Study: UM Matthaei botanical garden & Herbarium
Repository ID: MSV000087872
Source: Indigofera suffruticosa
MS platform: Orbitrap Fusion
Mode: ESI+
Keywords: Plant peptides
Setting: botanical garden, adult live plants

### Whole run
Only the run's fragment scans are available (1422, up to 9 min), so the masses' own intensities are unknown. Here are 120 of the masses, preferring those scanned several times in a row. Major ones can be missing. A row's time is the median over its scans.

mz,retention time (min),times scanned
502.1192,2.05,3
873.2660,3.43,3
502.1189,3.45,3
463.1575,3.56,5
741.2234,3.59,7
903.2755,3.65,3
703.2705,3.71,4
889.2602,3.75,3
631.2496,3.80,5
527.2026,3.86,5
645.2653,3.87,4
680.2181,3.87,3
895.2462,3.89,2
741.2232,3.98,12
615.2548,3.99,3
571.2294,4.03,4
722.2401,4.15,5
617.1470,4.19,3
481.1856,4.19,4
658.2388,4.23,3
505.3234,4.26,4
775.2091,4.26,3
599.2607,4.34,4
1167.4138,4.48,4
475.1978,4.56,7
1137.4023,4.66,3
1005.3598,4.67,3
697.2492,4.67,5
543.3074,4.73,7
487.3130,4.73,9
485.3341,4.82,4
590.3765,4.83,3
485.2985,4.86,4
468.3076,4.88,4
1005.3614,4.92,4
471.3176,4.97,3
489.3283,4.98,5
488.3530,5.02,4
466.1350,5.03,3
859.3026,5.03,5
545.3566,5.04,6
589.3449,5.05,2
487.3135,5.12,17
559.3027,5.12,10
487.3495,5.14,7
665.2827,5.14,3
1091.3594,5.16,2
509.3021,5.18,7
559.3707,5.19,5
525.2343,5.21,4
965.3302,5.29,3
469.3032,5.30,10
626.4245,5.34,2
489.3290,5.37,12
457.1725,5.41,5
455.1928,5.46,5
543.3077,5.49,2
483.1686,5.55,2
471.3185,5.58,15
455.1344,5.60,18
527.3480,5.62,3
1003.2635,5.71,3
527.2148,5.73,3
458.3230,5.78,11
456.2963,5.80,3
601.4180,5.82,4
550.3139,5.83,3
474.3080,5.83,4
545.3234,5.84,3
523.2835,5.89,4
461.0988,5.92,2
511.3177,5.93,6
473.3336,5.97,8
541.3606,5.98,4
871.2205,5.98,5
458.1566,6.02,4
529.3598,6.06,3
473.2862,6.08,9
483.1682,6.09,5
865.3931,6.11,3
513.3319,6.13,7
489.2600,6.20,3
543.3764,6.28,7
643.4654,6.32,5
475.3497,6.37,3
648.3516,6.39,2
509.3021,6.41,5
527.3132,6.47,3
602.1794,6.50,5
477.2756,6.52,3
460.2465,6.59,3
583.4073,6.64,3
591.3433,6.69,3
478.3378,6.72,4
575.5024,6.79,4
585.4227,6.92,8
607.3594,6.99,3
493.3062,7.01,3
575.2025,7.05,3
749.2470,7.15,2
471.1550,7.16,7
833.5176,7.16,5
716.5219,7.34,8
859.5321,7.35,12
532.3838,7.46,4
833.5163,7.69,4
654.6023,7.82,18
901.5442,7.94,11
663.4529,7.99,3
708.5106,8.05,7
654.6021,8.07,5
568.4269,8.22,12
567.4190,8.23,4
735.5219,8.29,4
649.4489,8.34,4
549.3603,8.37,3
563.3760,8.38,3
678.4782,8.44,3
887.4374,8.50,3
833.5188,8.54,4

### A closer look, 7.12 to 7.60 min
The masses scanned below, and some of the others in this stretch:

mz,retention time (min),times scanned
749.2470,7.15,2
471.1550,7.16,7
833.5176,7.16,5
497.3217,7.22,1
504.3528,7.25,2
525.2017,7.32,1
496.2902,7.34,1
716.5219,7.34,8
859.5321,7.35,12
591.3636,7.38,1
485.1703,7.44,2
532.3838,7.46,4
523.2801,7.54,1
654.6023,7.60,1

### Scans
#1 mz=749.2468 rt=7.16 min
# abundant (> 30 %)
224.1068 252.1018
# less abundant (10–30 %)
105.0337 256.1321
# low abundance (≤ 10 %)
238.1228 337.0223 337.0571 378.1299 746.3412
Candidate ion formulas, none certain: C27H45N2O22+, score 0.15.

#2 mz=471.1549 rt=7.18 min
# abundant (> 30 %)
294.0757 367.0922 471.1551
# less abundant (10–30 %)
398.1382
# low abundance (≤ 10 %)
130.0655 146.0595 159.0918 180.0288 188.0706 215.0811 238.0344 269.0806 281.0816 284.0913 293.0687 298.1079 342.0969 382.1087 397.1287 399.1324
Likely formula C27H22N2O6 ([M+H]+, ion C27H23N2O6+). Estimated probability 0.97. Class: Harmala alkaloids.
Peaks:
471.1551 C27H23N2O6+ precursor
398.1382 C25H20NO4+ (C2H3NO2 lost)
382.1087 C24H16NO4+ (C3H7NO2 lost)
367.0922 C19H15N2O6+
342.0969 C18H16NO6+
294.0757 C17H12NO4+
284.0913 C16H14NO4+
269.0806 C16H13O4+
238.0344 C10H8NO6+
215.0811 C12H11N2O2+
188.0706 C11H10NO2+
180.0288 C8H6NO4+
159.0918 C10H11N2+
146.0595 C9H8NO+
130.0655 C9H8N+

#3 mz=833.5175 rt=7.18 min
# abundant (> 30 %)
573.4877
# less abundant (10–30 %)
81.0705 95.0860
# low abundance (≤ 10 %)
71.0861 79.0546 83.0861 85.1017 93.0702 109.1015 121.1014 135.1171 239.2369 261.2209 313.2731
Likely formula C43H77O13P ([M+H]+, ion C43H78O13P+). Estimated probability 0.98. Class: Glycerophospholipids.
Peaks:
573.4877 C37H65O4+
313.2731 C19H37O3+
239.2369 C16H31O+
135.1171 C10H15+
121.1014 C9H13+
109.1015 C8H13+
95.0860 C7H11+
93.0702 C7H9+
83.0861 C6H11+
81.0705 C6H9+
71.0861 C5H11+

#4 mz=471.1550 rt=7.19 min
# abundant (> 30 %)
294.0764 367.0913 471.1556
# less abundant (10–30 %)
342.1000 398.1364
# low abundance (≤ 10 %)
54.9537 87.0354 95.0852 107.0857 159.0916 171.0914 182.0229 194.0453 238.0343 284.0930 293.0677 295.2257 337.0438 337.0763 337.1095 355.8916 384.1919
Likely formula C27H22N2O6 ([M+H]+, ion C27H23N2O6+). Estimated probability 0.94. Class: Harmala alkaloids.
Peaks:
471.1556 C27H23N2O6+ precursor
367.0913 C19H15N2O6+
342.1000 C21H14N2O3+•
294.0764 C17H12NO4+
293.0677 C17H11NO4+•
284.0930 C16H14NO4+
238.0343 C10H8NO6+
194.0453 C9H8NO4+
171.0914 C11H11N2+
159.0916 C10H11N2+
107.0857 C8H11+
95.0852 C7H11+

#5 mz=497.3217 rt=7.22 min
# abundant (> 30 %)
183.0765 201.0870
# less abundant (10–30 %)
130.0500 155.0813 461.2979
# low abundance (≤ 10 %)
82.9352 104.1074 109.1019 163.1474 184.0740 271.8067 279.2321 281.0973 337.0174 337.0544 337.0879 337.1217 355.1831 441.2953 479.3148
Best ion formula, uncertain: C26H45N2O7+. Estimated probability 0.71.
Peaks:
441.2953 C23H41N2O6+ (C3H4O lost)
279.2321 C18H31O2+
201.0870 C8H13N2O4+
183.0765 C8H11N2O3+
163.1474 C12H19+
155.0813 C7H11N2O2+
130.0500 C5H8NO3+
109.1019 C8H13+
104.1074 C5H14NO+

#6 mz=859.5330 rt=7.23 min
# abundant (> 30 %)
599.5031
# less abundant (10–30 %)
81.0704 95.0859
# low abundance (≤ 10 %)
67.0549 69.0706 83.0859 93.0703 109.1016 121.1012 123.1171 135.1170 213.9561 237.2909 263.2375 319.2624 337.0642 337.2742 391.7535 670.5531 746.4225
Tentatively the lipid PI 36:4 (C45H79O13P, [M+H]+). Estimated probability 0.68.
Peaks:
599.5031 C39H67O4+
337.2742 C21H37O3+
319.2624 C21H35O2+
263.2375 C18H31O+
123.1171 C9H15+
121.1012 C9H13+
109.1016 C8H13+
95.0859 C7H11+
93.0703 C7H9+
81.0704 C6H9+
69.0706 C5H9+
67.0549 C5H7+

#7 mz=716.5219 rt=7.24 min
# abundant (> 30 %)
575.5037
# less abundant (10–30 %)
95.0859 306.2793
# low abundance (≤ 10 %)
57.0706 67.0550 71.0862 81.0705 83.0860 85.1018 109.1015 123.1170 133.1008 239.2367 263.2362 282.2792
phosphatidylethanolamine; PE 34:2; C39H74NO8P; [M+H]+.
Peaks:
575.5037 C37H67O4+
306.2793 C20H36NO+
282.2792 C18H36NO+
239.2367 C16H31O+
123.1170 C9H15+
109.1015 C8H13+
95.0859 C7H11+
85.1018 C6H13+
83.0860 C6H11+
81.0705 C6H9+
71.0862 C5H11+
67.0550 C5H7+
57.0706 C4H9+

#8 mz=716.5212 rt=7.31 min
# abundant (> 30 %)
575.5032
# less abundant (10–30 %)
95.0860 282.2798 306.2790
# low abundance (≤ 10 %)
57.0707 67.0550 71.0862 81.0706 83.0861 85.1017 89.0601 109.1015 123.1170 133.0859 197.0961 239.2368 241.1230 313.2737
PE 34:2, C39H74NO8P, [M+H]+; phosphatidylethanolamine by its class-specific fragments.
Peaks:
575.5032 C37H67O4+
306.2790 C20H36NO+
282.2798 C18H36NO+
197.0961 C14H13O+
109.1015 C8H13+
95.0860 C7H11+
85.1017 C6H13+
83.0861 C6H11+
81.0706 C6H9+
71.0862 C5H11+
67.0550 C5H7+
57.0707 C4H9+

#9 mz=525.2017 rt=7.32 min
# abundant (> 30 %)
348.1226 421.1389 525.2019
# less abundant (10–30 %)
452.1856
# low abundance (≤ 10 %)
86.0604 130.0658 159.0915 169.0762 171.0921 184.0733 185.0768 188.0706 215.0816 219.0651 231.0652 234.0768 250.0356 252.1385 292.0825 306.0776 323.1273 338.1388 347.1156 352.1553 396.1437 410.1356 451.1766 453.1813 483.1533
Precursor loses C3H6 to 483.1533. Low-mass fragments fit 171.0921 C11H11N2+, 159.0915 C10H11N2+, 86.0604 C4H8NO+. Candidate ion formulas, none certain: C31H29N2O6+, score 0.14.

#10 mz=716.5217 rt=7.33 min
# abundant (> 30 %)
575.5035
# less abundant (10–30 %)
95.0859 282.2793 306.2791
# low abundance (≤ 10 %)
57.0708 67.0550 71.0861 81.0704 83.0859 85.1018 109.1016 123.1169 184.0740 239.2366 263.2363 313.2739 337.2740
Lipid: PE 34:2 (C39H74NO8P, [M+H]+).
Peaks:
575.5035 C37H67O4+
306.2791 C20H36NO+
282.2793 C18H36NO+
263.2363 C18H31O+
239.2366 C16H31O+
123.1169 C9H15+
109.1016 C8H13+
95.0859 C7H11+
85.1018 C6H13+
81.0704 C6H9+
71.0861 C5H11+
67.0550 C5H7+
57.0708 C4H9+

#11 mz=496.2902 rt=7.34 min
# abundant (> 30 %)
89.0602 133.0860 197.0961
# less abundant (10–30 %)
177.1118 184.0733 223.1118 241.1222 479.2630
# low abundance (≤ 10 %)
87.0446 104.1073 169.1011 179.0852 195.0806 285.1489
The ion is C26H42NO8+. Estimated probability 0.96.
Peaks:
479.2630 C26H39O8+ (NH3 lost)
241.1222 C16H17O2+
223.1118 C16H15O+
197.0961 C14H13O+
195.0806 C14H11O+
179.0852 C14H11+
177.1118 C8H17O4+
169.1011 C13H13+
133.0860 C6H13O3+
89.0602 C4H9O2+
87.0446 C4H7O2+

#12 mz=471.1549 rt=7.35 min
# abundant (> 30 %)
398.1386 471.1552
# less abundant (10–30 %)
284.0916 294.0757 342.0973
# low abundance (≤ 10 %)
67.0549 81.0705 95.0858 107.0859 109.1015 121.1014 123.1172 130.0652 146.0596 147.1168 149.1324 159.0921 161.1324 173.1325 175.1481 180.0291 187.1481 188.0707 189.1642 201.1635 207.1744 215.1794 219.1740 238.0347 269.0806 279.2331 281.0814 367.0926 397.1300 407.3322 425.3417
Best ion formula, uncertain: C27H23N2O6+. Estimated probability 0.58.
Peaks:
471.1552 C27H23N2O6+ precursor
398.1386 C25H20NO4+ (C2H3NO2 lost)
367.0926 C19H15N2O6+
342.0973 C18H16NO6+
294.0757 C17H12NO4+
284.0916 C16H14NO4+
281.0814 C17H13O4+
269.0806 C16H13O4+
238.0347 C10H8NO6+
188.0707 C11H10NO2+
180.0291 C8H6NO4+
159.0921 C10H11N2+
147.1168 C11H15+
146.0596 C9H8NO+
130.0652 C9H8N+
121.1014 C9H13+
109.1015 C8H13+
107.0859 C8H11+
95.0858 C7H11+
81.0705 C6H9+
67.0549 C5H7+

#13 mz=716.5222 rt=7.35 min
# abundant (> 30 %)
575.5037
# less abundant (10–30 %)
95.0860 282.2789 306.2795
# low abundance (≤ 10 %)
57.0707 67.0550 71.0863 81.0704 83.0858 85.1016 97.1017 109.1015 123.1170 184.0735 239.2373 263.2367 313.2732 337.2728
PE 34:2, C39H74NO8P, [M+H]+; phosphatidylethanolamine by its class-specific fragments.
Peaks:
575.5037 C37H67O4+
306.2795 C20H36NO+
282.2789 C18H36NO+
239.2373 C16H31O+
123.1170 C9H15+
109.1015 C8H13+
95.0860 C7H11+
85.1016 C6H13+
83.0858 C6H11+
81.0704 C6H9+
71.0863 C5H11+
67.0550 C5H7+
57.0707 C4H9+

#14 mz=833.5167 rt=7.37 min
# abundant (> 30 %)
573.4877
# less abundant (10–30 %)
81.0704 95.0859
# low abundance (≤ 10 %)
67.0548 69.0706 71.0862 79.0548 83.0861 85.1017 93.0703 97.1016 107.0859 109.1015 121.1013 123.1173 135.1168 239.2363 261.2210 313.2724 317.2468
Likely formula C43H77O13P ([M+H]+, ion C43H78O13P+). Estimated probability 0.98. Class: Glycerophospholipids.
Peaks:
573.4877 C37H65O4+
313.2724 C19H37O3+
261.2210 C18H29O+
239.2363 C16H31O+
135.1168 C10H15+
121.1013 C9H13+
109.1015 C8H13+
95.0859 C7H11+
93.0703 C7H9+
85.1017 C6H13+
83.0861 C6H11+
81.0704 C6H9+
71.0862 C5H11+
67.0548 C5H7+

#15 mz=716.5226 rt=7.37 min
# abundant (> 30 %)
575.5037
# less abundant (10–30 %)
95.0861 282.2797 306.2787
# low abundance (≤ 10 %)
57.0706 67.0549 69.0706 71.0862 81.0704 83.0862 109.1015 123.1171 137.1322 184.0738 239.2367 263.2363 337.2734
[M+H]+ of PE 34:2, C39H74NO8P (rule-based lipid annotation).
Peaks:
575.5037 C37H67O4+
306.2787 C20H36NO+
282.2797 C18H36NO+
263.2363 C18H31O+
239.2367 C16H31O+
123.1171 C9H15+
109.1015 C8H13+
95.0861 C7H11+
81.0704 C6H9+
71.0862 C5H11+
67.0549 C5H7+
57.0706 C4H9+

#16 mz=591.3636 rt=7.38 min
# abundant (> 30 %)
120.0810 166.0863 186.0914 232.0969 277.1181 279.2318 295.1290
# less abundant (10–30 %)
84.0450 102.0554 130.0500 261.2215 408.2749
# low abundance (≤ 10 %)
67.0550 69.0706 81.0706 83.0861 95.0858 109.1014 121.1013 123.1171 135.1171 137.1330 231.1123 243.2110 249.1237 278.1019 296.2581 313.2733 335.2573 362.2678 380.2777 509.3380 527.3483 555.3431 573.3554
Likely formula C32H50N2O8 ([M+H]+, ion C32H51N2O8+). Estimated probability 0.97. Class: Carboxylic acids and derivatives.
Peaks:
573.3554 C32H49N2O7+ (H2O lost)
555.3431 C32H47N2O6+ (2 H2O lost)
527.3483 C31H47N2O5+ (CH2O2 + H2O lost)
509.3380 C31H45N2O4+
408.2749 C23H38NO5+
313.2733 C19H37O3+
296.2581 C18H34NO2+
295.1290 C14H19N2O5+
279.2318 C18H31O2+
278.1019 C14H16NO5+
277.1181 C14H17N2O4+
261.2215 C18H29O+
249.1237 C13H17N2O3+
232.0969 C13H14NO3+
231.1123 C13H15N2O2+
186.0914 C12H12NO+
166.0863 C9H12NO2+
135.1171 C10H15+
130.0500 C5H8NO3+
121.1013 C9H13+
120.0810 C8H10N+
109.1014 C8H13+
102.0554 C4H8NO2+
95.0858 C7H11+
84.0450 C4H6NO+
83.0861 C6H11+
81.0706 C6H9+
69.0706 C5H9+
67.0550 C5H7+
Structure candidates for C32H50N2O8 [M+H]+, most likely first:
O=C(O)CCCCCCCCCCCCCCCCC(=O)NC(CCC(=O)NC(Cc1ccccc1)C(=O)O)C(=O)O (in silico), p=18%
other, p=82%

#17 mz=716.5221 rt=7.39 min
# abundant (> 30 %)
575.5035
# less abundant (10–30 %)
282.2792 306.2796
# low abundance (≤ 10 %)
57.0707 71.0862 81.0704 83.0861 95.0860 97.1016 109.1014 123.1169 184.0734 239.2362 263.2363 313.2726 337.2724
Fragments are those of a phosphatidylethanolamine. Mass fits PE 34:2, C39H74NO8P, as [M+H]+.
Peaks:
575.5035 C37H67O4+
313.2726 C19H37O3+
306.2796 C20H36NO+
282.2792 C18H36NO+
239.2362 C16H31O+
123.1169 C9H15+
109.1014 C8H13+
95.0860 C7H11+
83.0861 C6H11+
81.0704 C6H9+
71.0862 C5H11+
57.0707 C4H9+

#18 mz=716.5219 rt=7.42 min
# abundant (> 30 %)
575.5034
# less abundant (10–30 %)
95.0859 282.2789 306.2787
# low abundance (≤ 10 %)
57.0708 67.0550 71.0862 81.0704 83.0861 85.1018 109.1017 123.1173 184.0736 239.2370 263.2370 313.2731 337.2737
Fragments are those of a phosphatidylethanolamine. Mass fits PE 34:2, C39H74NO8P, as [M+H]+.
Peaks:
575.5034 C37H67O4+
306.2787 C20H36NO+
282.2789 C18H36NO+
263.2370 C18H31O+
239.2370 C16H31O+
123.1173 C9H15+
109.1017 C8H13+
95.0859 C7H11+
85.1018 C6H13+
83.0861 C6H11+
81.0704 C6H9+
71.0862 C5H11+
67.0550 C5H7+
57.0708 C4H9+

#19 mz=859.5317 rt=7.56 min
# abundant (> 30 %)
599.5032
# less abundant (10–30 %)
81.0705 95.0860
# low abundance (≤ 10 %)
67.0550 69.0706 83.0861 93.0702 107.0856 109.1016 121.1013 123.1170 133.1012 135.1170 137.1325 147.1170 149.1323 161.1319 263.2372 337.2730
Tentatively the lipid PI 36:4 (C45H79O13P, [M+H]+). Estimated probability 0.69.
Peaks:
599.5032 C39H67O4+
337.2730 C21H37O3+
263.2372 C18H31O+
123.1170 C9H15+
121.1013 C9H13+
109.1016 C8H13+
95.0860 C7H11+
93.0702 C7H9+
81.0705 C6H9+
69.0706 C5H9+
67.0550 C5H7+

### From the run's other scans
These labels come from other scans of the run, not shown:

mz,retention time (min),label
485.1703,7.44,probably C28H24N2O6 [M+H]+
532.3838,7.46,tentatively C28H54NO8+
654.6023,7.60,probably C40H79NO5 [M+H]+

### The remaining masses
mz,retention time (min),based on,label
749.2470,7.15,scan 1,not assigned
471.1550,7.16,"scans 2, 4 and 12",probably C27H22N2O6 [M+H]+
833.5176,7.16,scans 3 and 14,probably C43H77O13P [M+H]+
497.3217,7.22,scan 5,tentatively C26H45N2O7+
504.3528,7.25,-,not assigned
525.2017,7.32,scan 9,not assigned
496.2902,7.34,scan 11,C26H42NO8+
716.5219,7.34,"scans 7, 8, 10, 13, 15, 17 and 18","PE 34:2, C39H74NO8P [M+H]+"
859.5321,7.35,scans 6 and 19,"tentatively PI 36:4, C45H79O13P [M+H]+"
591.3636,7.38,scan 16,probably C32H50N2O8 [M+H]+
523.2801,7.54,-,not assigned